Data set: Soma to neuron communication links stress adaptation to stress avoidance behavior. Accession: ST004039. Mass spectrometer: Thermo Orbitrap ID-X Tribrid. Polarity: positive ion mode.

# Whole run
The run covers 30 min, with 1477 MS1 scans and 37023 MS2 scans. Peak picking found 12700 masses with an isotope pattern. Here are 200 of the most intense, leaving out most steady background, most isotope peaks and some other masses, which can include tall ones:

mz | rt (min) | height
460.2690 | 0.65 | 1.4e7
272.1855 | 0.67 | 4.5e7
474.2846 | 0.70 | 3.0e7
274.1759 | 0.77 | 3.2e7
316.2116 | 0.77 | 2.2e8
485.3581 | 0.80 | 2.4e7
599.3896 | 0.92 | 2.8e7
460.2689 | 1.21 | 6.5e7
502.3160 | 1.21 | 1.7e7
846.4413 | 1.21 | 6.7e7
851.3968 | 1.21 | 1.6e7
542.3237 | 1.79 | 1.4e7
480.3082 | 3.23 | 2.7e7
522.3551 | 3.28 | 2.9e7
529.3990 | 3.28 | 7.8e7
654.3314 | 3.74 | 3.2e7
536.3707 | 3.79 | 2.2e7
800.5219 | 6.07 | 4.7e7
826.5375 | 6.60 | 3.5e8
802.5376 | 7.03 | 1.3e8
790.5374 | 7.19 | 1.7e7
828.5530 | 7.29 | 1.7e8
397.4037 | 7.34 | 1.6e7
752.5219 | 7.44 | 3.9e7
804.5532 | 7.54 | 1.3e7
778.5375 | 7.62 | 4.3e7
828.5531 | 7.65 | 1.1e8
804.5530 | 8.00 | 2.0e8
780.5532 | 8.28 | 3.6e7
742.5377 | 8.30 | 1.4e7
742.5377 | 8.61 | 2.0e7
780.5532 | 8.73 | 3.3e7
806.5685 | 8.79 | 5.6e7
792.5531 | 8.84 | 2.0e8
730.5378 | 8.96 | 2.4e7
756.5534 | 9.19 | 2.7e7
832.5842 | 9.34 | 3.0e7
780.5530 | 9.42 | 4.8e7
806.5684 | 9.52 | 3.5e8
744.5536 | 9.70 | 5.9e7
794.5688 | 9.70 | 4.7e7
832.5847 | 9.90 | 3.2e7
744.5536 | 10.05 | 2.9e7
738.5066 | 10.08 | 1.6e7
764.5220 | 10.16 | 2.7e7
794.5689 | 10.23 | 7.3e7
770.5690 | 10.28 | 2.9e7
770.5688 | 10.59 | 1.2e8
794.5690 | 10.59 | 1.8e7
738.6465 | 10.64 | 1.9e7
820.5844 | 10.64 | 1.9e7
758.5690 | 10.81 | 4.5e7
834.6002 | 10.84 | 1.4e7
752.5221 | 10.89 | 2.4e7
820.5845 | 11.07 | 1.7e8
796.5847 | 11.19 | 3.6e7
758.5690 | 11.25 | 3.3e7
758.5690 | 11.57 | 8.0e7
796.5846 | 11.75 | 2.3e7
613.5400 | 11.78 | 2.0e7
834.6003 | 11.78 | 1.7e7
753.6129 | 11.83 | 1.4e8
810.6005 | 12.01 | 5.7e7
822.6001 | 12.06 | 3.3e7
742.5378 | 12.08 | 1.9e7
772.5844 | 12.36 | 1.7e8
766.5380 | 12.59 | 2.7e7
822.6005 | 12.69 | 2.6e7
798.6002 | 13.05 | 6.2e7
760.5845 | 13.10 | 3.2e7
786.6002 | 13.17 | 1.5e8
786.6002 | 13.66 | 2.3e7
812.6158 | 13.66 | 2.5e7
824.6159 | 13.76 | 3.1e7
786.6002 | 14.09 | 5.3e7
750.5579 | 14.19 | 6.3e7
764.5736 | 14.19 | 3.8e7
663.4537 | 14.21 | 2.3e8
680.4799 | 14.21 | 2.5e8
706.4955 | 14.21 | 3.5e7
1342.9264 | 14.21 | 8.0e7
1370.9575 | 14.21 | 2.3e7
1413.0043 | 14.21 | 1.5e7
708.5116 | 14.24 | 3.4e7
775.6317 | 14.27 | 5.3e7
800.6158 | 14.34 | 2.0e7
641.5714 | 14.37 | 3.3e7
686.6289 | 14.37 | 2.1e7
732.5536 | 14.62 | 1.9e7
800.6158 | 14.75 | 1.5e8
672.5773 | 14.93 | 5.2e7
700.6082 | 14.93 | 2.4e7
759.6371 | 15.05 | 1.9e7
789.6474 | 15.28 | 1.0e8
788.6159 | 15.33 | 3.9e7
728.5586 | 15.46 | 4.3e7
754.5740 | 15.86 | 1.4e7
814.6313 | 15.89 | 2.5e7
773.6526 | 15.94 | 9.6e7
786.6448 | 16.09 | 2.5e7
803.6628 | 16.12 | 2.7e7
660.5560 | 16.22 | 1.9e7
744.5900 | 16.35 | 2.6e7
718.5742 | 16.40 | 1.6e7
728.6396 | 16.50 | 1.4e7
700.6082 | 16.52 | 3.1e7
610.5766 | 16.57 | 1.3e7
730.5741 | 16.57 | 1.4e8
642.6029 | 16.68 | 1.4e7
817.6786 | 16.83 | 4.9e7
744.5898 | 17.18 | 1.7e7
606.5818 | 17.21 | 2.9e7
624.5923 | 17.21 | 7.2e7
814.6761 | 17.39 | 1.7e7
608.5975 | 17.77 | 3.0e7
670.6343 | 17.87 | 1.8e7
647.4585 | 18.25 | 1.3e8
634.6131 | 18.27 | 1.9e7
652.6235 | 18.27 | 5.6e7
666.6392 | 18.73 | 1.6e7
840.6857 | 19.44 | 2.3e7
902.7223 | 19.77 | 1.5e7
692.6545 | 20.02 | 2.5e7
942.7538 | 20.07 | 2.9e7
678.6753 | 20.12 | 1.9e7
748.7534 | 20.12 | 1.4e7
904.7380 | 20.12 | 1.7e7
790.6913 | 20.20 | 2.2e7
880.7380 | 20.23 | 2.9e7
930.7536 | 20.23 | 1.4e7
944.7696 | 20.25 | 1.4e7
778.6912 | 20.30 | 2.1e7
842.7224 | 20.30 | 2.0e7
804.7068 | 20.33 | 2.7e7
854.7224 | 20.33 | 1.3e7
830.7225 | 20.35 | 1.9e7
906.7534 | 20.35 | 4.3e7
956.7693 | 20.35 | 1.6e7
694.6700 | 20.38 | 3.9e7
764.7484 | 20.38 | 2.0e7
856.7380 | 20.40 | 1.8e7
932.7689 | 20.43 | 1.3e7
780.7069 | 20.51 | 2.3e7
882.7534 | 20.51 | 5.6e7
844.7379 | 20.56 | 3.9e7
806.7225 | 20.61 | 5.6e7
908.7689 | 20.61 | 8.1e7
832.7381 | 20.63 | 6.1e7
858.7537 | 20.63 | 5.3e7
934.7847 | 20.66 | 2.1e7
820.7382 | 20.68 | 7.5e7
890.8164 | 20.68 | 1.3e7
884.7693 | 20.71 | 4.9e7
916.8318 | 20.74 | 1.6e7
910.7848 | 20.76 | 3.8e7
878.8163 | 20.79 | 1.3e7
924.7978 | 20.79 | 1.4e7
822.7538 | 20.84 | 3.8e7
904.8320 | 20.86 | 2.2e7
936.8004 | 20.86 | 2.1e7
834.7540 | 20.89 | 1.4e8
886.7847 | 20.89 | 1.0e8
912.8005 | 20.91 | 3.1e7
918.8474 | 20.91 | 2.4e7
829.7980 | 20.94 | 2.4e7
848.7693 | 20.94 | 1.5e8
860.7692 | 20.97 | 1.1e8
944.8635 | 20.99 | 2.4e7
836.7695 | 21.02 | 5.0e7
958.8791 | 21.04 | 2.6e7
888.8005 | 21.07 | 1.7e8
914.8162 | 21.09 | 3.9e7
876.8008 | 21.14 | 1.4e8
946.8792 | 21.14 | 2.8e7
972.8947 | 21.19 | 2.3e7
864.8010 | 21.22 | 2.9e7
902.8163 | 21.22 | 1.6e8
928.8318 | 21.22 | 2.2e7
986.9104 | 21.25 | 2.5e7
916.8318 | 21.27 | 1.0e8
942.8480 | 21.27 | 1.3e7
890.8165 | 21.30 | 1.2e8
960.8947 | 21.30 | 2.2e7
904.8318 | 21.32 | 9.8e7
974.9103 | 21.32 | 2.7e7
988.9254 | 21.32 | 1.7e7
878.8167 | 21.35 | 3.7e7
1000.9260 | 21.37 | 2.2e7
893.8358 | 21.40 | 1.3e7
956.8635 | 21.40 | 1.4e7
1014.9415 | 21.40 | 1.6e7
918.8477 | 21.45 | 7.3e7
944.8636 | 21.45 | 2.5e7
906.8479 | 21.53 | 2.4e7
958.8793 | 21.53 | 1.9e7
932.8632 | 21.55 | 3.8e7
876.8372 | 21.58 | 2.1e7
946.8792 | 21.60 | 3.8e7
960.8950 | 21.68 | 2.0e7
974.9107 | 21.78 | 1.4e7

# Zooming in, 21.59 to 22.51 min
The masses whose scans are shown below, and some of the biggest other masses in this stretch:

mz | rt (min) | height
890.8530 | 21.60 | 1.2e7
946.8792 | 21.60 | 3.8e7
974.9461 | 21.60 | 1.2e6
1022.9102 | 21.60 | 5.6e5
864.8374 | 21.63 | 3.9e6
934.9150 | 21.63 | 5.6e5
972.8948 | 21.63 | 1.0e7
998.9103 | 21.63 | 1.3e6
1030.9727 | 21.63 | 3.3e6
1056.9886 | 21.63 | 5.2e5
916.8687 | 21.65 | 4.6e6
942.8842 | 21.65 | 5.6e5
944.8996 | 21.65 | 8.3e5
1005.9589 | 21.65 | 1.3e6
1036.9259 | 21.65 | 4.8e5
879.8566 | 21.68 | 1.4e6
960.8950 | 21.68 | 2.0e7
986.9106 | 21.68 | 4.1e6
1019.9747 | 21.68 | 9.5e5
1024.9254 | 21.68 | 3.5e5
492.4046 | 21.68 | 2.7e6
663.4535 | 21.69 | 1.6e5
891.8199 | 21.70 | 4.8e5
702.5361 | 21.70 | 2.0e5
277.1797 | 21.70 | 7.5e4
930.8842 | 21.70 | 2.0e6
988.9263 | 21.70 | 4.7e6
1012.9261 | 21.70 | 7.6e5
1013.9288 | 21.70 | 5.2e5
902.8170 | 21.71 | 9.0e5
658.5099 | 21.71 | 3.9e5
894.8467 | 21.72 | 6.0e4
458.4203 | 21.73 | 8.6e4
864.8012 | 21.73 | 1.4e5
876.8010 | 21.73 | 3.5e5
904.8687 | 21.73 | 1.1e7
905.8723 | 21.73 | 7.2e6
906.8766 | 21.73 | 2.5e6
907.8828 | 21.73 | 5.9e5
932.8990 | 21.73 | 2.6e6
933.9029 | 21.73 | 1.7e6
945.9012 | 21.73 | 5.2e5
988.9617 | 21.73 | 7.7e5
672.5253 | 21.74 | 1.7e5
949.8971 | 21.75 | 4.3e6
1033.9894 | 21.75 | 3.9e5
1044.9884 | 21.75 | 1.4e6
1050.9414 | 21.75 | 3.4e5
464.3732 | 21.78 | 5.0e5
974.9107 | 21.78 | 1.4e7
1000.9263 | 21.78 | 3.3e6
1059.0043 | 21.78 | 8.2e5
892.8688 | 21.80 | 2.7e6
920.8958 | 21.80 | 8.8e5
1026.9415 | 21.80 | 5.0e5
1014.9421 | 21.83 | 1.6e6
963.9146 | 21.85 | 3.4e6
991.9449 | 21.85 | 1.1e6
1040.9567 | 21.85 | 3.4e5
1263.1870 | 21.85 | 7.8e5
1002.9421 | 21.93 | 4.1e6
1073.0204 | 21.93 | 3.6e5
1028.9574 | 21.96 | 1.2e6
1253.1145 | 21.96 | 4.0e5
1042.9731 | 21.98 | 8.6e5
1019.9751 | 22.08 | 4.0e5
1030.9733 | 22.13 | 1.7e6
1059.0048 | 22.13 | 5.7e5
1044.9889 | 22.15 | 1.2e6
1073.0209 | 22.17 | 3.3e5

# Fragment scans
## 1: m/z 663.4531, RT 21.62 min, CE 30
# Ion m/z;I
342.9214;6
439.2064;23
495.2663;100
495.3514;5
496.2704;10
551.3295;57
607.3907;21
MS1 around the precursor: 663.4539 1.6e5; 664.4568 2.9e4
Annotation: [M+H]+ of C42H63O4P, probably Tris(2,4-di-tert-butylphenyl)phosphate, CC(C)(C)c1ccc(OP(=O)(Oc2ccc(C(C)(C)C)cc2C(C)(C)C)Oc2ccc(C(C)(C)C)cc2C(C)(C)C)c(C(C)(C)C)c1.
Structure candidates for C42H63O4P [M+H]+, most likely first:
Tris(2,4-di-tert-butylphenyl)phosphate, CC(C)(C)c1ccc(OP(=O)(Oc2ccc(C(C)(C)C)cc2C(C)(C)C)Oc2ccc(C(C)(C)C)cc2C(C)(C)C)c(C(C)(C)C)c1: 82%
none of these: 18%
Annotated peaks:
495.2663 = C30H40O4P+
607.3907 = C38H56O4P+ (loss of C4H8)

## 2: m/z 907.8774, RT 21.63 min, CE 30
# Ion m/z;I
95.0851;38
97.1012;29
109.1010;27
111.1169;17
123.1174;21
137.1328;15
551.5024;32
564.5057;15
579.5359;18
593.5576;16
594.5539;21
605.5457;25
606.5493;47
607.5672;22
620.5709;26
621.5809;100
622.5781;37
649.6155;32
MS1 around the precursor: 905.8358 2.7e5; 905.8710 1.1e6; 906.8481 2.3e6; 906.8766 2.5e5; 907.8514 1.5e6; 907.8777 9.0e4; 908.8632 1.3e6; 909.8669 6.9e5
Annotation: Composition C57H115N2O5+; not identified further. Another ion of the same compound would help confirm this. The spectrum may be mixed.

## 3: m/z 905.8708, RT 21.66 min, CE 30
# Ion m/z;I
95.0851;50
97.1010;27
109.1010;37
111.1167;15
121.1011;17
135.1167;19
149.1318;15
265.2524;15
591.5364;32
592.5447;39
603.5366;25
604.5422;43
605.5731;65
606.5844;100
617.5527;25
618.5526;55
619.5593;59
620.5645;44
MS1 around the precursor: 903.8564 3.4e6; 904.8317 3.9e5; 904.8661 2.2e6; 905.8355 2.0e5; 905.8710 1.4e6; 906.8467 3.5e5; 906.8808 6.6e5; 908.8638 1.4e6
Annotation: Best ion formula, uncertain: C58H114NO5+. What was isolated is the M+1 isotope of that ion.

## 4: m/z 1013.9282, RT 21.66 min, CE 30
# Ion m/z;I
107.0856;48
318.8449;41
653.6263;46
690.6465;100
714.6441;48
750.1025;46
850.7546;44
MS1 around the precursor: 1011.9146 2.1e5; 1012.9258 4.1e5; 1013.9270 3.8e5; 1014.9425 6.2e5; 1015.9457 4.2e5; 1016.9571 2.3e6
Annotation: Best ion formula, uncertain: C65H122NO6+. What was isolated is the M+1 isotope of that ion.

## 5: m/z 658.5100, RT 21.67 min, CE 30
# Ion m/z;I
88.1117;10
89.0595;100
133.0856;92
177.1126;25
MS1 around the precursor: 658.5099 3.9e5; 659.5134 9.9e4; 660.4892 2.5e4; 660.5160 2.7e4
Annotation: Best ion formula, uncertain: C33H72NO11+.
Structure candidates for C33H68O11 [M+NH4]+, most likely first:
C13-Alcohol-10-ethoxylate, CCCCCCCCCCCCCOCCOCCOCCOCCOCCOCCOCCOCCOCCOCCO: 16%
none of these: 84%
Annotated peaks:
89.0595 = C4H9O2+
133.0856 = C6H13O3+
177.1126 = C8H17O4+

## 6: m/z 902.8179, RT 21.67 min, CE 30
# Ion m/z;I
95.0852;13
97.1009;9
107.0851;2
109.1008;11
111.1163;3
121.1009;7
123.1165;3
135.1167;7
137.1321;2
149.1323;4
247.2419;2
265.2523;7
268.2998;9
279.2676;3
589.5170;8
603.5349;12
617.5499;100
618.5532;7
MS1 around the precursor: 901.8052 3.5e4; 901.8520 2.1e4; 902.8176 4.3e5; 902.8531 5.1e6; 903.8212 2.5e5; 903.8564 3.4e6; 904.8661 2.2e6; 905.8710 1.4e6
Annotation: Best ion formula, uncertain: C57H108NO6+.
Annotated peaks:
95.0852 = C7H11+
97.1009 = C7H13+
109.1008 = C8H13+
121.1009 = C9H13+
135.1167 = C10H15+
265.2523 = C18H33O+
268.2998 = C18H38N+
589.5170 = C38H69O4+
603.5349 = C39H71O4+
617.5499 = C40H73O4+

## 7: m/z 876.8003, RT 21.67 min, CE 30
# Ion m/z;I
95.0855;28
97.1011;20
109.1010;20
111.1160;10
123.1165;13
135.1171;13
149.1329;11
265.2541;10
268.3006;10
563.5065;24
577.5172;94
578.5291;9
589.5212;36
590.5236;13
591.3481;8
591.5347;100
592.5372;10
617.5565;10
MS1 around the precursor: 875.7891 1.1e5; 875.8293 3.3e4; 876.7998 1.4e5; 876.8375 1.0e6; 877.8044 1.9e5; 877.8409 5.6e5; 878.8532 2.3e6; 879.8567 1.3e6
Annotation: By mass alone: 123.1165 C9H15+, 109.1010 C8H13+, 97.1011 C7H13+, 95.0855 C7H11+. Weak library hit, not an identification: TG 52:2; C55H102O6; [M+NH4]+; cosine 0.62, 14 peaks. The spectrum may be mixed.

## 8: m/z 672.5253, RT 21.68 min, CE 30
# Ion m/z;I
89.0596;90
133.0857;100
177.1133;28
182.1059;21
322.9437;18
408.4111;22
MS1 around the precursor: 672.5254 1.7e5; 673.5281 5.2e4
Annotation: Likely formula C34H70O11 ([M+NH4]+, ion C34H74NO11+).
Structure candidates for C34H70O11 [M+NH4]+, most likely first:
CCCCCCCCCCCCCCOCCOCCOCCOCCOCCOCCOCCOCCOCCOCCO: 28%
CCCCCCCCCCCCC(C)OCCOCCOCCOCCOCCOCCOCCOCCOCCOCCO (in silico): 5%
none of these: 67%
Annotated peaks:
89.0596 = C4H9O2+
133.0857 = C6H13O3+

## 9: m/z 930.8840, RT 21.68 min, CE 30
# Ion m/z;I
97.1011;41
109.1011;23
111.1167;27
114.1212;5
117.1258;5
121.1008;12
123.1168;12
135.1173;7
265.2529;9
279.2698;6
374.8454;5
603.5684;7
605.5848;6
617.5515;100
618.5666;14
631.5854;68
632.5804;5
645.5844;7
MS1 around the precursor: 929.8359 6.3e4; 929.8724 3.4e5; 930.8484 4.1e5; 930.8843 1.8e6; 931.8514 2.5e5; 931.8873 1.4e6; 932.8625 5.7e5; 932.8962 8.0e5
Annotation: Best ion formula, uncertain: C60H116NO5+. A better scan would help confirm this.

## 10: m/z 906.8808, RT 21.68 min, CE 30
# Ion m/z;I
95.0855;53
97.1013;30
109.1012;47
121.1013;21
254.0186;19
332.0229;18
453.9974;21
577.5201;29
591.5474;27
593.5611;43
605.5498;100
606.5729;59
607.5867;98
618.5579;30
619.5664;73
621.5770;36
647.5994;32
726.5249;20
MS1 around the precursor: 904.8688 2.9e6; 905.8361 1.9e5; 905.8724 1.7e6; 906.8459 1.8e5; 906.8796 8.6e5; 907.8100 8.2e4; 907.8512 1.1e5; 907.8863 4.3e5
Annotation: Best ion formula, uncertain: C58H116NO5+. A better scan would help confirm this. Some main peaks are unassigned, so the spectrum may be mixed.

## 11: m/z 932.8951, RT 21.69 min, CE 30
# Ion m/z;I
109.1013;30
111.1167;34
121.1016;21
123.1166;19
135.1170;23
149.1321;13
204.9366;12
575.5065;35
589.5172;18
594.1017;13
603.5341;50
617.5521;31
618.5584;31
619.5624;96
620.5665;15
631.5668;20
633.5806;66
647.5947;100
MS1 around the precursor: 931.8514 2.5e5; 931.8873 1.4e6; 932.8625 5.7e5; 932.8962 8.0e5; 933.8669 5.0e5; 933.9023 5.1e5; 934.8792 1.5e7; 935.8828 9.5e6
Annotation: By mass alone: 149.1321 C11H17+, 135.1170 C10H15+, 123.1166 C9H15+, 111.1167 C8H15+, 109.1013 C8H13+.

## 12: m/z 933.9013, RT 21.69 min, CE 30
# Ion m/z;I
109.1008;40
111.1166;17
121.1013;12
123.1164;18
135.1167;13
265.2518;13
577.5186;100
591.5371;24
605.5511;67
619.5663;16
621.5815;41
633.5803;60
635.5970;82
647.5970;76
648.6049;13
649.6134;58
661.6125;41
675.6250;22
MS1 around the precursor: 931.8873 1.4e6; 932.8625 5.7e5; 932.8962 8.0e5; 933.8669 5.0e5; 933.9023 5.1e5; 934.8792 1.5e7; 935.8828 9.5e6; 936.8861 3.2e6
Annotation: By mass alone: 135.1167 C10H15+, 123.1164 C9H15+, 121.1013 C9H13+, 111.1166 C8H15+, 109.1008 C8H13+.

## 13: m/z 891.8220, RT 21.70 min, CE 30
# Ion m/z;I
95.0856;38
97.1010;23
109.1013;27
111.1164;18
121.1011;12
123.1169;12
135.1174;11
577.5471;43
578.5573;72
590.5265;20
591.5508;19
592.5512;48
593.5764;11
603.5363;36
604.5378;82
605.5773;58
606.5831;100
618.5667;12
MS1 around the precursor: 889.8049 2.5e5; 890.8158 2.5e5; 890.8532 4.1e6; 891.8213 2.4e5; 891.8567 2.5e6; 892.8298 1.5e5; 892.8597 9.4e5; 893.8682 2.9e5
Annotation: Composition C56H108NO6+; not identified further. What was isolated is the M+1 isotope of that ion. The spectrum may be mixed.

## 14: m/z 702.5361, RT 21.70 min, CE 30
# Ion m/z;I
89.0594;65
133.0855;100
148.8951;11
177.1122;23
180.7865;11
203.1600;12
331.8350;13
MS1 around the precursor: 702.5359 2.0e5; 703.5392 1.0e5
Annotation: Likely formula C35H72O12 ([M+NH4]+, ion C35H76NO12+).
Structure candidates for C35H72O12 [M+NH4]+, most likely first:
CCCCCCCCCCCCCOCCOCCOCCOCCOCCOCCOCCOCCOCCOCCOCCO: 46%
CC(C)CCCCCCCCCCOCCOCCOCCOCCOCCOCCOCCOCCOCCOCCOCCO: 4%
none of these: 50%
Annotated peaks:
89.0594 = C4H9O2+
133.0855 = C6H13O3+
177.1122 = C8H17O4+

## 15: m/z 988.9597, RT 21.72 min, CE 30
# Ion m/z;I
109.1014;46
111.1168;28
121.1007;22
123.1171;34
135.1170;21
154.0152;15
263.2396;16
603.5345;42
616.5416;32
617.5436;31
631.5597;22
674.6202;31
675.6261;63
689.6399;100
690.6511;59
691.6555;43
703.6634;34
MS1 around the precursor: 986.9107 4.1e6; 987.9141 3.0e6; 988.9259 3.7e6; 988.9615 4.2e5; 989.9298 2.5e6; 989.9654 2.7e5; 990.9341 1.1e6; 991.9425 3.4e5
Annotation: By mass alone: 135.1170 C10H15+, 121.1007 C9H13+, 111.1168 C8H15+, 109.1014 C8H13+. The spectrum may be mixed.

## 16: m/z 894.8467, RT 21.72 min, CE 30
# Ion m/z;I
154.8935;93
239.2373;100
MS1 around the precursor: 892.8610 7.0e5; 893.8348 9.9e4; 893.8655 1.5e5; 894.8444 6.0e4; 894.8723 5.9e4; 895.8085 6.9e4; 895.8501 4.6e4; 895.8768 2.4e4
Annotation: Likely formula C56H108O6 ([M+NH4]+, ion C56H112NO6+). A better scan would help confirm this.
Annotated peaks:
239.2373 = C16H31O+

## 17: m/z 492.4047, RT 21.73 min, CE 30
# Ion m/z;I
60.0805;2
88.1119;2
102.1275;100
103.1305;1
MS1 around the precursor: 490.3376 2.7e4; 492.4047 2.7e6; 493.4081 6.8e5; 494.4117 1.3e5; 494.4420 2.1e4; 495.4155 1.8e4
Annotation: Best ion formula, uncertain: C30H54NO4+.
Annotated peaks:
102.1275 = C6H16N+

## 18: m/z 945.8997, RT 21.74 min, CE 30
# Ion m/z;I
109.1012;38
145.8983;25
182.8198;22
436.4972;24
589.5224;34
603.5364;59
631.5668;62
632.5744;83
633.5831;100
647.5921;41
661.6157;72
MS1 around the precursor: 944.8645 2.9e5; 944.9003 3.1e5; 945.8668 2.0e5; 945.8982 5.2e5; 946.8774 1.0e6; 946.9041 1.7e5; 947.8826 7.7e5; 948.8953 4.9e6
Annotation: Best ion formula, uncertain: C61H118NO5+. What was isolated is the M+1 isotope of that ion.

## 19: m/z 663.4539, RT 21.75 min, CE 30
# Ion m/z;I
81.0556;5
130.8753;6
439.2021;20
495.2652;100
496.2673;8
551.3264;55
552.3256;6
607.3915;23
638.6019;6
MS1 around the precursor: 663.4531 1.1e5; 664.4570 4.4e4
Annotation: [M+H]+ of C42H63O4P, probably Tris(2,4-di-tert-butylphenyl)phosphate, CC(C)(C)c1ccc(OP(=O)(Oc2ccc(C(C)(C)C)cc2C(C)(C)C)Oc2ccc(C(C)(C)C)cc2C(C)(C)C)c(C(C)(C)C)c1.
Structure candidates for C42H63O4P [M+H]+, most likely first:
Tris(2,4-di-tert-butylphenyl)phosphate, CC(C)(C)c1ccc(OP(=O)(Oc2ccc(C(C)(C)C)cc2C(C)(C)C)Oc2ccc(C(C)(C)C)cc2C(C)(C)C)c(C(C)(C)C)c1: 82%
none of these: 18%
Annotated peaks:
439.2021 = C26H32O4P+
495.2652 = C30H40O4P+
551.3264 = C34H48O4P+
607.3915 = C38H56O4P+ (loss of C4H8)

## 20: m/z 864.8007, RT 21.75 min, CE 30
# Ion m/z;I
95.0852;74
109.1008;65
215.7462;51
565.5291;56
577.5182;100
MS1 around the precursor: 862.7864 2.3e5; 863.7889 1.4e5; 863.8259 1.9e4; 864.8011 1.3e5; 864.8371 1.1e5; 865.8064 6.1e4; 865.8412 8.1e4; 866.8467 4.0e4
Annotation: Best ion formula, uncertain: C54H106NO6+.
Annotated peaks:
95.0852 = C7H11+
109.1008 = C8H13+
577.5182 = C37H69O4+

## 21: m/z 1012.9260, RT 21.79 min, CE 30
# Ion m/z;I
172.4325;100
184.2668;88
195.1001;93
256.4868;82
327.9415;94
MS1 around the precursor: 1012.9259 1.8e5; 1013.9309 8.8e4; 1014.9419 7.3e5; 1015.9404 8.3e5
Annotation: Best ion formula, uncertain: C65H122NO6+. A better scan would help confirm this. Some main peaks are unassigned, so the spectrum may be mixed.

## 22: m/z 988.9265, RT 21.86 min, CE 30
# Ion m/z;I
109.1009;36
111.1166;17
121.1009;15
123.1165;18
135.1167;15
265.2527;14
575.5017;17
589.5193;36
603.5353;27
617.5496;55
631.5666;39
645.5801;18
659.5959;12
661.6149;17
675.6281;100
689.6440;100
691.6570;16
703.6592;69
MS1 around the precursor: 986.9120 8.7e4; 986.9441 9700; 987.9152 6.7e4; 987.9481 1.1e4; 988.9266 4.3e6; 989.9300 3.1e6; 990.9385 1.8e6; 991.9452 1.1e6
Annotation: triacylglycerol; TG 60:2; C63H118O6; [M+NH4]+.
Annotated peaks:
109.1009 = C8H13+
111.1166 = C8H15+
121.1009 = C9H13+
123.1165 = C9H15+
135.1167 = C10H15+
265.2527 = C18H33O+
575.5017 = C37H67O4+
589.5193 = C38H69O4+
617.5496 = C40H73O4+
631.5666 = C41H75O4+
645.5801 = C42H77O4+
659.5959 = C43H79O4+
675.6281 = C44H83O4+
689.6440 = C45H85O4+
691.6570 = C45H87O4+
703.6592 = C46H87O4+

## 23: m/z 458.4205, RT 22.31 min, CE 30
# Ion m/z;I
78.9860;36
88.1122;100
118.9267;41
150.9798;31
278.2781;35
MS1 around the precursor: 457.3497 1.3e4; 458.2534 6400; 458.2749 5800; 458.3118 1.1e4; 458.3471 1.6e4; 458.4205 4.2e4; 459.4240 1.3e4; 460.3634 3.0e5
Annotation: Best ion formula, uncertain: C27H56NO4+. A better scan would help confirm this. Some main peaks are unassigned, so the spectrum may be mixed. The spectrum may be mixed.

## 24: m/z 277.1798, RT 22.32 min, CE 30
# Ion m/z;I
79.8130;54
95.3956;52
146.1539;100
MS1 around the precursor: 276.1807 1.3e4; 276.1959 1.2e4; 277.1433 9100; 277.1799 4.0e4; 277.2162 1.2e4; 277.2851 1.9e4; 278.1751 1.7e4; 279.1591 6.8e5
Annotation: Best ion formula, uncertain: C17H25O3+. Another ion of the same compound would help confirm this. Some main peaks are unassigned, so the spectrum may be mixed. The spectrum may be mixed.

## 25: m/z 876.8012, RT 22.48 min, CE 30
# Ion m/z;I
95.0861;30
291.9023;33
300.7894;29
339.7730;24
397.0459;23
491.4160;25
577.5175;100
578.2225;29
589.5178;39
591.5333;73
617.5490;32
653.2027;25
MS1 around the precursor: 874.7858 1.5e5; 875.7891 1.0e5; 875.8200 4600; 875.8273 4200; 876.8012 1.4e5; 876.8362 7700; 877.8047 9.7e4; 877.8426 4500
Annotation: Composition C55H106NO6+; not identified further.
Annotated peaks:
95.0861 = C7H11+
577.5175 = C37H69O4+
589.5178 = C38H69O4+
591.5333 = C38H71O4+
617.5490 = C40H73O4+

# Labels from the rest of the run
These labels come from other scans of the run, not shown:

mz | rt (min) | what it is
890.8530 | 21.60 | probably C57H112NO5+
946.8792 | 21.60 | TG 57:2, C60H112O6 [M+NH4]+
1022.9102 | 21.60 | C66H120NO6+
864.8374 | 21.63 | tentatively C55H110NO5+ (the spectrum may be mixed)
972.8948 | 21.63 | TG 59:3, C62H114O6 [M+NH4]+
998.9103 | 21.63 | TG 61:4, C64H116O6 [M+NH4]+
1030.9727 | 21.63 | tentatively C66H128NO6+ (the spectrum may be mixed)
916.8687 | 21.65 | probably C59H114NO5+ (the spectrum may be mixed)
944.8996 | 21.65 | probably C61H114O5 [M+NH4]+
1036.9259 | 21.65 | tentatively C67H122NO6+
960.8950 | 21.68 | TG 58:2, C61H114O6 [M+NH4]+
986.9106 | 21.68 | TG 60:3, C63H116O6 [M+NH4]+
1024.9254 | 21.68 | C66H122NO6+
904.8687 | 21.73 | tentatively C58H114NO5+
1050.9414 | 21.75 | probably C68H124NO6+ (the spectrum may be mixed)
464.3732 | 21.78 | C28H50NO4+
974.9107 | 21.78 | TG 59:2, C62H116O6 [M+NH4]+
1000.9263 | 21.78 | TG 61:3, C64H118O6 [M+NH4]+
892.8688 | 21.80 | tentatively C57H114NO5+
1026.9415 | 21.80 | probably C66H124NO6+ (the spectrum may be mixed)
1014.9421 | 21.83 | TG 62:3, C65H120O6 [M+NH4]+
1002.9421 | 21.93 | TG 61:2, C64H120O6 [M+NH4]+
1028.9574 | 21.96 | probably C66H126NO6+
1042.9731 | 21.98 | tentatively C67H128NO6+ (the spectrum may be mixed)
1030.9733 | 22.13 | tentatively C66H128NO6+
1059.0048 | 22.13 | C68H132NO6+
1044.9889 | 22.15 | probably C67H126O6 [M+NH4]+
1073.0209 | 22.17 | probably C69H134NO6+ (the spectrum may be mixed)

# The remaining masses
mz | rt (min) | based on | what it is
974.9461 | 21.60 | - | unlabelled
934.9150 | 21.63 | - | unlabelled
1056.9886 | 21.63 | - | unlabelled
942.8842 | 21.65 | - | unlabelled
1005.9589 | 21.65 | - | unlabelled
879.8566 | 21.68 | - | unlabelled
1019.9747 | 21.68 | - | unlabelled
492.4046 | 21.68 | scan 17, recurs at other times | tentatively C30H54NO4+ (perhaps background, or a peak's tail)
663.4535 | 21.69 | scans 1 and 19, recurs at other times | likely Tris(2,4-di-tert-butylphenyl)phosphate, C42H63O4P [M+H]+, usually a lab contaminant (perhaps background, or a peak's tail)
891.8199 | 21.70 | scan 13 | perhaps an isotope peak of C56H108NO6+
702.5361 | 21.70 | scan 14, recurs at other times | probably C35H72O12 [M+NH4]+ (perhaps background, or a peak's tail)
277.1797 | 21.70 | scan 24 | tentatively C17H25O3+ (the spectrum may be mixed)
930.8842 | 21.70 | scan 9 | tentatively C60H116NO5+
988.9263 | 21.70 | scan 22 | TG 60:2, C63H118O6 [M+NH4]+
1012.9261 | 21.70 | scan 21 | tentatively C65H122NO6+ (the spectrum may be mixed)
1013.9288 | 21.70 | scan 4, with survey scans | probably an isotope peak of 1012.9261
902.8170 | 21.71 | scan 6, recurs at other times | tentatively C57H108NO6+ (perhaps background, or a peak's tail)
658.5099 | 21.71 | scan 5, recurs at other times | tentatively C33H72NO11+ (perhaps background, or a peak's tail)
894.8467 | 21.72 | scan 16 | probably C56H108O6 [M+NH4]+
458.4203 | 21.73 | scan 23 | tentatively C27H56NO4+ (the spectrum may be mixed)
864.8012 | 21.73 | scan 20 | tentatively C54H106NO6+
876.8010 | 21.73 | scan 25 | C55H106NO6+
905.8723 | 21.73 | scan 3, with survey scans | probably an isotope peak of 904.8687
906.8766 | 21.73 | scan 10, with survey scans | probably an isotope peak of 904.8687, and not the ion that its scan alone suggests
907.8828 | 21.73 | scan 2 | probably C57H115N2O5+ (the spectrum may be mixed)
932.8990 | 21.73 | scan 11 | unlabelled
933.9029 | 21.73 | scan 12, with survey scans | probably an isotope peak of 932.8990
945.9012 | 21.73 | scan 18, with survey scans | probably an isotope peak of 944.8996
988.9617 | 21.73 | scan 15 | unlabelled
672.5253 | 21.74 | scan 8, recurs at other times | probably C34H70O11 [M+NH4]+ (perhaps background, or a peak's tail)
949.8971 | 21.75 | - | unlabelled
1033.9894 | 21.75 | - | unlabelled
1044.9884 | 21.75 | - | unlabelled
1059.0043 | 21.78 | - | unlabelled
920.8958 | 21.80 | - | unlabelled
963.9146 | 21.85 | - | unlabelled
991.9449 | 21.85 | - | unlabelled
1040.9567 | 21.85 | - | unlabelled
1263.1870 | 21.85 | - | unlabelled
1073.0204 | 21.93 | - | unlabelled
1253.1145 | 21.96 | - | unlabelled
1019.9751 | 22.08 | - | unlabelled